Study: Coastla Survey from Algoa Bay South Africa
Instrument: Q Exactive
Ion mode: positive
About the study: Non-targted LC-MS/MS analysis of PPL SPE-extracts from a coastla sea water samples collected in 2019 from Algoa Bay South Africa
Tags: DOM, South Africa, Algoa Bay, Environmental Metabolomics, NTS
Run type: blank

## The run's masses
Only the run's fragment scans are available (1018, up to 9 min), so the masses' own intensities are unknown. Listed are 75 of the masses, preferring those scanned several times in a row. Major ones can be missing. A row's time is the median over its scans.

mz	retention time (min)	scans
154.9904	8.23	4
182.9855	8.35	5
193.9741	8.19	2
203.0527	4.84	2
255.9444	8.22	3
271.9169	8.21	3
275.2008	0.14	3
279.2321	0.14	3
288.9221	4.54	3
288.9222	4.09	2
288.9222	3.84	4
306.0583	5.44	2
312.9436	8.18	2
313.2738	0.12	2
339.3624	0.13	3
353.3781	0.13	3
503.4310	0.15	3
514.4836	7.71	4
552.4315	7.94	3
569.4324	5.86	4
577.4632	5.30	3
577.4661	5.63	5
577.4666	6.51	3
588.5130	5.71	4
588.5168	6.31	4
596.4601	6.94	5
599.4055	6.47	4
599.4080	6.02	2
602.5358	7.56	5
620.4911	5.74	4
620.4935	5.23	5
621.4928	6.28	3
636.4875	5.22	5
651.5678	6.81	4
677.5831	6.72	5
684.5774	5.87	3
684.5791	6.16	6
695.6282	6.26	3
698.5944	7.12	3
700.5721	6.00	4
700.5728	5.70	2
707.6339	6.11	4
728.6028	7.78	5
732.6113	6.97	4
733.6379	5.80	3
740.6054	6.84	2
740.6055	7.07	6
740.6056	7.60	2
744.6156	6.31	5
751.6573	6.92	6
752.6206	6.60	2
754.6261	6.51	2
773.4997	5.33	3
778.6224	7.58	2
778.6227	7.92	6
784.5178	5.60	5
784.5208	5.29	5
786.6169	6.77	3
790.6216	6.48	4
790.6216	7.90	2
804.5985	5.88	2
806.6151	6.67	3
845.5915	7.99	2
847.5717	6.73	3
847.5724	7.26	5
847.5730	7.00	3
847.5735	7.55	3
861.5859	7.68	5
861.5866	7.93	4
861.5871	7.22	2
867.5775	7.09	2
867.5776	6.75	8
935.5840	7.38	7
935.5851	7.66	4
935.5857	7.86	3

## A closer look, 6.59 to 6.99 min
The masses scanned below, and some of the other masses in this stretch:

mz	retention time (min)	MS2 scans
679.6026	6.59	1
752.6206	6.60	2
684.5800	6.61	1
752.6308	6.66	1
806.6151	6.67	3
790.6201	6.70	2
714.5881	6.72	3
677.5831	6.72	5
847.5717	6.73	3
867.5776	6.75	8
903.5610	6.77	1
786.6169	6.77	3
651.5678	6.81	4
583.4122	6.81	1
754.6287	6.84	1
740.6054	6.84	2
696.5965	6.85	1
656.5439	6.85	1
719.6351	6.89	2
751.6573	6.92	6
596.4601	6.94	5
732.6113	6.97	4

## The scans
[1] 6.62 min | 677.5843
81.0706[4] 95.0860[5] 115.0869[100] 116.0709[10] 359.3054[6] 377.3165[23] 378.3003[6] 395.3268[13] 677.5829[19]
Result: Ion C41H77N2O5+, likely [M+H]+ of C41H76N2O5; structure open. Class: Carboxylic acids and derivatives.
Peaks: 677.5829 precursor; 395.3268 C23H43N2O3+; 378.3003 C23H40NO3+; 377.3165 C23H41N2O2+; 359.3054 C23H39N2O+; 116.0709 C5H10NO2+; 115.0869 C5H11N2O+; 95.0860 C7H11+; 81.0706 C6H9+
Chance of each structure for C41H76N2O5 [M+H]+: CCCCCCCCC=CCCCCCCCC(=O)OC(C=CCCCCCCCC)CCCCCCC(=O)NC(CCCN)C(=O)O 6%; CCCCCCCCC=CCCCCCCCC(=O)OC(CCCCCC=CCCCCCCCC)CC(=O)NC(CCCN)C(=O)O (in silico) 5%; other 89%

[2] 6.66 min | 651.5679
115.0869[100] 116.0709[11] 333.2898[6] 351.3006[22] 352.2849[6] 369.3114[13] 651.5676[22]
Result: Ion C39H75N2O5+, likely [M+H]+ of C39H74N2O5; structure open.
Peaks: 651.5676 precursor; 369.3114 C21H41N2O3+; 352.2849 C21H38NO3+; 351.3006 C21H39N2O2+; 333.2898 C21H37N2O+; 116.0709 C5H10NO2+; 115.0869 C5H11N2O+
Chance of each structure for C39H74N2O5 [M+H]+: CCCCCCCCC=CCCCCCCCC(=O)OC(CCCCCCCCCCCCC)CC(=O)NC(CCCN)C(=O)O (in silico) 9%; CCCCCCCCC=CCCCCCCCC(=O)OC(CCCCCCCC)CCCCCCC(=O)NC(CCCN)C(=O)O 7%; other 84%

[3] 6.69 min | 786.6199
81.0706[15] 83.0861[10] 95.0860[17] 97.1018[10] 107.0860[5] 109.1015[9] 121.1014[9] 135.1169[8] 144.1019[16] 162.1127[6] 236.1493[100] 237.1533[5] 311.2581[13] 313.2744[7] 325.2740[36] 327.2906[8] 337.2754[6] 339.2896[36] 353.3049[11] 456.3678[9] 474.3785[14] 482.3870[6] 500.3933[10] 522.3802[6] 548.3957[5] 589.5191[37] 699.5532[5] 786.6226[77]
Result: Level 3: DGTS 38:5 | C48H83NO7 | [M+H]+. Only the total of carbons and double bonds is known.
Peaks: 786.6226 precursor; 589.5191 C38H69O4+ loss of C10H15NO3; 548.3957 C32H54NO6+; 522.3802 C30H52NO6+; 474.3785 C26H52NO6+; 456.3678 C26H50NO5+; 353.3049 C22H41O3+; 339.2896 C21H39O3+; 337.2754 C21H37O3+; 327.2906 C20H39O3+; 325.2740 C20H37O3+; 313.2744 C19H37O3+; 311.2581 C19H35O3+; 236.1493 C10H22NO5+; 162.1127 C7H16NO3+; 144.1019 C7H14NO2+; 109.1015 C8H13+; 107.0860 C8H11+; 97.1018 C7H13+; 95.0860 C7H11+; 83.0861 C6H11+; 81.0706 C6H9+

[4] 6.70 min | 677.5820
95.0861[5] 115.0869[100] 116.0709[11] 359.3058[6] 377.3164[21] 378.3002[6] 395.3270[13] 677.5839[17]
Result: Ion C41H77N2O5+, likely [M+H]+ of C41H76N2O5; structure open.
Peaks: 677.5839 precursor; 395.3270 C23H43N2O3+; 378.3002 C23H40NO3+; 377.3164 C23H41N2O2+; 359.3058 C23H39N2O+; 116.0709 C5H10NO2+; 115.0869 C5H11N2O+; 95.0861 C7H11+
Chance of each structure for C41H76N2O5 [M+H]+: CCCCCCCCC=CCCCCCCCC(=O)OC(C=CCCCCCCCC)CCCCCCC(=O)NC(CCCN)C(=O)O 6%; CCCCCCCCC=CCCCCCCCC(=O)OC(CCCCCC=CCCCCCCCC)CC(=O)NC(CCCN)C(=O)O (in silico) 5%; other 89%

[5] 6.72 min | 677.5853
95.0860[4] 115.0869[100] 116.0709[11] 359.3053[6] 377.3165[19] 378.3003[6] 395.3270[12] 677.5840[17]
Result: Ion C41H77N2O5+, likely [M+H]+ of C41H76N2O5; structure open.
Peaks: 677.5840 precursor; 395.3270 C23H43N2O3+; 378.3003 C23H40NO3+; 377.3165 C23H41N2O2+; 359.3053 C23H39N2O+; 116.0709 C5H10NO2+; 115.0869 C5H11N2O+; 95.0860 C7H11+
Chance of each structure for C41H76N2O5 [M+H]+: CCCCCCCCC=CCCCCCCCC(=O)OC(C=CCCCCCCCC)CCCCCCC(=O)NC(CCCN)C(=O)O 6%; CCCCCCCCC=CCCCCCCCC(=O)OC(CCCCCC=CCCCCCCCC)CC(=O)NC(CCCN)C(=O)O (in silico) 5%; other 89%

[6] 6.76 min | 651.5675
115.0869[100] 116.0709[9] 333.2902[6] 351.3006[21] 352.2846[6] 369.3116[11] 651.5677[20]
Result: Ion C39H75N2O5+, likely [M+H]+ of C39H74N2O5; structure open. Class: Carboxylic acids and derivatives.
Peaks: 651.5677 precursor; 369.3116 C21H41N2O3+; 352.2846 C21H38NO3+; 351.3006 C21H39N2O2+; 333.2902 C21H37N2O+; 116.0709 C5H10NO2+; 115.0869 C5H11N2O+
Chance of each structure for C39H74N2O5 [M+H]+: CCCCCCCCC=CCCCCCCCC(=O)OC(CCCCCCCCCCCCC)CC(=O)NC(CCCN)C(=O)O (in silico) 9%; CCCCCCCCC=CCCCCCCCC(=O)OC(CCCCCCCC)CCCCCCC(=O)NC(CCCN)C(=O)O 7%; other 84%

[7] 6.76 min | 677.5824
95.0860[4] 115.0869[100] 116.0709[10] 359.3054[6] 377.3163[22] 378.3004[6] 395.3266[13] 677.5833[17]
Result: Ion C41H77N2O5+, likely [M+H]+ of C41H76N2O5; structure open. Class: Carboxylic acids and derivatives.
Peaks: 677.5833 precursor; 395.3266 C23H43N2O3+; 378.3004 C23H40NO3+; 377.3163 C23H41N2O2+; 359.3054 C23H39N2O+; 116.0709 C5H10NO2+; 115.0869 C5H11N2O+; 95.0860 C7H11+
Chance of each structure for C41H76N2O5 [M+H]+: CCCCCCCCC=CCCCCCCCC(=O)OC(C=CCCCCCCCC)CCCCCCC(=O)NC(CCCN)C(=O)O 6%; CCCCCCCCC=CCCCCCCCC(=O)OC(CCCCCC=CCCCCCCCC)CC(=O)NC(CCCN)C(=O)O (in silico) 5%; other 89%

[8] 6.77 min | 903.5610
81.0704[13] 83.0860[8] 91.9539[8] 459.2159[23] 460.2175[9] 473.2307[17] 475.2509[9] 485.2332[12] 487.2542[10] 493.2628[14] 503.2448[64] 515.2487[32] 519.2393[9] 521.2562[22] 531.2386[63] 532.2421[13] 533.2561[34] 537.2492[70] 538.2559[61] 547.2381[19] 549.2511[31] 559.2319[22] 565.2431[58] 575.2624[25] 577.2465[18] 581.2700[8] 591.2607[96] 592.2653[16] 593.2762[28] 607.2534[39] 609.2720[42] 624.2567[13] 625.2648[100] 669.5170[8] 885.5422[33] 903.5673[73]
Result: Ion C55H75N4O7+, likely [M+H]+ of C55H74N4O7; structure open.
Peaks: 903.5673 precursor; 625.2648 C35H37N4O7+; 624.2567 C35H36N4O7+•; 609.2720 C35H37N4O6+; 593.2762 C35H37N4O5+; 591.2607 C35H35N4O5+; 577.2465 C34H33N4O5+; 575.2624 C32H37N3O7+•; 559.2319 C31H33N3O7+•; 549.2511 C33H33N4O4+; 547.2381 C35H33NO5+•; 538.2559 C29H36N3O7+; 537.2492 C32H33N4O4+; 493.2628 C33H35NO3+•; 487.2542 C25H35N4O6+; 475.2509 C31H31N4O+; 473.2307 C25H33N2O7+; 83.0860 C6H11+; 81.0704 C6H9+

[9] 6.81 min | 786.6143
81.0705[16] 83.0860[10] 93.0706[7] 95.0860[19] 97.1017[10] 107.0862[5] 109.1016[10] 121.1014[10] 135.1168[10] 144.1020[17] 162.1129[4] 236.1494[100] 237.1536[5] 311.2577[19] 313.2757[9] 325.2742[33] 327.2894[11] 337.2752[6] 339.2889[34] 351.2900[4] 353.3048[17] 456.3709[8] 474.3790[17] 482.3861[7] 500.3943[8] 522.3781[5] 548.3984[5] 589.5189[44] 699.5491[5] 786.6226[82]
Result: Low-mass fragments fit 144.1020 C7H14NO2+, 109.1016 C8H13+, 97.1017 C7H13+, 95.0860 C7H11+, 93.0706 C7H9+, 83.0860 C6H11+, 81.0705 C6H9+.

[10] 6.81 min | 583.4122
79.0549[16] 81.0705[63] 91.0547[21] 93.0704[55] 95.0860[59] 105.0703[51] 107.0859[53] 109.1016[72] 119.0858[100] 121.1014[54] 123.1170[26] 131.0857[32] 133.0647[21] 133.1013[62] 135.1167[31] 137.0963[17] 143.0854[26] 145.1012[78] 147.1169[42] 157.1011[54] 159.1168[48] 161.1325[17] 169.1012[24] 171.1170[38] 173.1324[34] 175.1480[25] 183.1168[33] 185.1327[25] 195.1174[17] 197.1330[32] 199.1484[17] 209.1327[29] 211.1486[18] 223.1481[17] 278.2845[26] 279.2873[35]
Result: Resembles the [M+H]+ spectrum of Astaxanthin (CC(C=CC=C(C)C=CC1C(C)C(=O)C(=O)CC1(C)C)=CC=CC=C(C)C=CC=C(C)C=CC1C(C)C(=O)C(=O)CC1(C)C, m/z 597.3938); the precursor differs by +H2 -O. (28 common, 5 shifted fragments) Likely C40H54O3, observed as [M+H]+. Likely change: a carbonyl reduced to CH2. The formula is firmer than the structure.
Peaks: 223.1481 C17H19+; 211.1486 C16H19+; 209.1327 C16H17+; 197.1330 C15H17+; 195.1174 C15H15+; 185.1327 C14H17+; 183.1168 C14H15+; 175.1480 C13H19+; 173.1324 C13H17+; 171.1170 C13H15+; 169.1012 C13H13+; 161.1325 C12H17+; 159.1168 C12H15+; 157.1011 C12H13+; 147.1169 C11H15+; 145.1012 C11H13+; 143.0854 C11H11+; 137.0963 C9H13O+; 133.1013 C10H13+; 133.0647 C9H9O+; 131.0857 C10H11+; 119.0858 C9H11+; 109.1016 C8H13+; 107.0859 C8H11+; 105.0703 C8H9+; 95.0860 C7H11+; 93.0704 C7H9+; 81.0705 C6H9+

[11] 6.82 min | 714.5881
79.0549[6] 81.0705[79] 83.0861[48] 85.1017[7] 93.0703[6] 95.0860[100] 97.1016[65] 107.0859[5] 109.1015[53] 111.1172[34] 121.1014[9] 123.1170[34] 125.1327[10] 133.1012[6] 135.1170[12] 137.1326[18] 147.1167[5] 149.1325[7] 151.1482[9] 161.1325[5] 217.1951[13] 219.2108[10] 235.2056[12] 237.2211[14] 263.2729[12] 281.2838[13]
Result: Tentatively 2,3-diacetyloxypropyl 12-hexadecanoyloxyoctadecanoate, CCCCCCCCCCCCCCCC(=O)OC(CCCCCC)CCCCCCCCCCC(=O)OCC(COC(C)=O)OC(C)=O or a related isomer (C41H76O8, [M+NH4]+).
Peaks: 281.2838 C19H37O+; 263.2729 C19H35+; 237.2211 C16H29O+; 235.2056 C16H27O+; 219.2108 C16H27+; 217.1951 C16H25+; 161.1325 C12H17+; 151.1482 C11H19+; 149.1325 C11H17+; 147.1167 C11H15+; 137.1326 C10H17+; 133.1012 C10H13+; 125.1327 C9H17+; 111.1172 C8H15+; 109.1015 C8H13+; 107.0859 C8H11+; 97.1016 C7H13+; 95.0860 C7H11+; 93.0703 C7H9+; 85.1017 C6H13+; 83.0861 C6H11+; 81.0705 C6H9+; 79.0549 C6H7+

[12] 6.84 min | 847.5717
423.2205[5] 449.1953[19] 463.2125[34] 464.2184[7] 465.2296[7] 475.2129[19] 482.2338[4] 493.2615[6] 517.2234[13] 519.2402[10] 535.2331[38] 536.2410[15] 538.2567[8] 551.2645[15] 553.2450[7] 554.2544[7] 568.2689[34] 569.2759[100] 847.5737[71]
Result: Tentatively COC(=O)C1C(=O)c2c3[nH]c(c2C)C=c2[nH]c(c(C)c2C)=Cc2[nH]c(c(C)c2C)C=C2NC(=C31)C(CCC(=O)OCC=C(C)CCCC(C)CCCC(C)CCCC(C)C)C2C or a related isomer (C53H74N4O5, [M+H]+). Class: Tetrapyrroles and derivatives.
Peaks: 847.5737 precursor; 569.2759 C33H37N4O5+; 568.2689 C33H36N4O5+•; 553.2450 C32H33N4O5+; 551.2645 C33H35N4O4+; 536.2410 C32H32N4O4+•; 535.2331 C32H31N4O4+; 519.2402 C32H31N4O3+; 493.2615 C31H33N4O2+; 482.2338 C31H32NO4+; 475.2129 C30H27N4O2+; 465.2296 C29H29N4O2+; 463.2125 C29H27N4O2+; 449.1953 C25H27N3O5+•

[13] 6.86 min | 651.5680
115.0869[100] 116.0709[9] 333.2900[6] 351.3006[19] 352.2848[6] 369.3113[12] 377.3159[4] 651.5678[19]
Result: Ion C39H75N2O5+, likely [M+H]+ of C39H74N2O5; structure open. Class: Carboxylic acids and derivatives.
Peaks: 651.5678 precursor; 377.3159 C23H41N2O2+; 369.3113 C21H41N2O3+; 352.2848 C21H38NO3+; 351.3006 C21H39N2O2+; 333.2900 C21H37N2O+; 116.0709 C5H10NO2+; 115.0869 C5H11N2O+
Chance of each structure for C39H74N2O5 [M+H]+: CCCCCCCCC=CCCCCCCCC(=O)OC(CCCCCCCCCCCCC)CC(=O)NC(CCCN)C(=O)O (in silico) 9%; CCCCCCCCC=CCCCCCCCC(=O)OC(CCCCCCCC)CCCCCCC(=O)NC(CCCN)C(=O)O 7%; other 84%

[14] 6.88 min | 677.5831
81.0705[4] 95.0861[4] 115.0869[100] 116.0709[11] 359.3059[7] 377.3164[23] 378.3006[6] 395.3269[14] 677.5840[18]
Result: Ion C41H77N2O5+, likely [M+H]+ of C41H76N2O5; structure open.
Peaks: 677.5840 precursor; 395.3269 C23H43N2O3+; 378.3006 C23H40NO3+; 377.3164 C23H41N2O2+; 359.3059 C23H39N2O+; 116.0709 C5H10NO2+; 115.0869 C5H11N2O+; 95.0861 C7H11+; 81.0705 C6H9+
Chance of each structure for C41H76N2O5 [M+H]+: CCCCCCCCC=CCCCCCCCC(=O)OC(C=CCCCCCCCC)CCCCCCC(=O)NC(CCCN)C(=O)O 6%; CCCCCCCCC=CCCCCCCCC(=O)OC(CCCCCC=CCCCCCCCC)CC(=O)NC(CCCN)C(=O)O (in silico) 5%; other 89%

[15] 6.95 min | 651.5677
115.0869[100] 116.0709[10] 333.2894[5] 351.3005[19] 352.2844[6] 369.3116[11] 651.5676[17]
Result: Ion C39H75N2O5+, likely [M+H]+ of C39H74N2O5; structure open. Class: Carboxylic acids and derivatives.
Peaks: 651.5676 precursor; 369.3116 C21H41N2O3+; 352.2844 C21H38NO3+; 351.3005 C21H39N2O2+; 333.2894 C21H37N2O+; 116.0709 C5H10NO2+; 115.0869 C5H11N2O+
Chance of each structure for C39H74N2O5 [M+H]+: CCCCCCCCC=CCCCCCCCC(=O)OC(CCCCCCCCCCCCC)CC(=O)NC(CCCN)C(=O)O (in silico) 9%; CCCCCCCCC=CCCCCCCCC(=O)OC(CCCCCCCC)CCCCCCC(=O)NC(CCCN)C(=O)O 7%; other 84%

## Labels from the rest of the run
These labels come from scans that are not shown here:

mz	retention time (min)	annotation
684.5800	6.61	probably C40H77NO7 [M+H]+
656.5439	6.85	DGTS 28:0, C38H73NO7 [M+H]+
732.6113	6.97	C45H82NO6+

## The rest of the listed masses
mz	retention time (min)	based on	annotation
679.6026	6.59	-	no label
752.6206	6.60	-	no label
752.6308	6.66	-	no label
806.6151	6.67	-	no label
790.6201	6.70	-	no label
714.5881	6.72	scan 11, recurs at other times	tentatively 2,3-diacetyloxypropyl 12-hexadecanoyloxyoctadecanoate or an isomer, C41H76O8 [M+NH4]+ (perhaps background, or a peak's tail)
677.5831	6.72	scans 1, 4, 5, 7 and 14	probably C41H76N2O5 [M+H]+
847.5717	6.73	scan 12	tentatively COC(=O)C1C(=O)c2c3[nH]c(c2C)C=c2[nH]c(c(C)c2C)=Cc2[nH]c(c(C)c2C)C=C2NC(=C31)C(CCC(=O)OCC=C(C)CCCC(C)CCCC(C)CCCC(C)C)C2C or an isomer, C53H74N4O5 [M+H]+
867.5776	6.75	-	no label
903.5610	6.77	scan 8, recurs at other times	probably C55H74N4O7 [M+H]+ (perhaps background, or a peak's tail)
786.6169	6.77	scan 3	DGTS 38:5, C48H83NO7 [M+H]+
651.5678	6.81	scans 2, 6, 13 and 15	probably C39H74N2O5 [M+H]+
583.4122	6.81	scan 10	probably C40H54O3 [M+H]+
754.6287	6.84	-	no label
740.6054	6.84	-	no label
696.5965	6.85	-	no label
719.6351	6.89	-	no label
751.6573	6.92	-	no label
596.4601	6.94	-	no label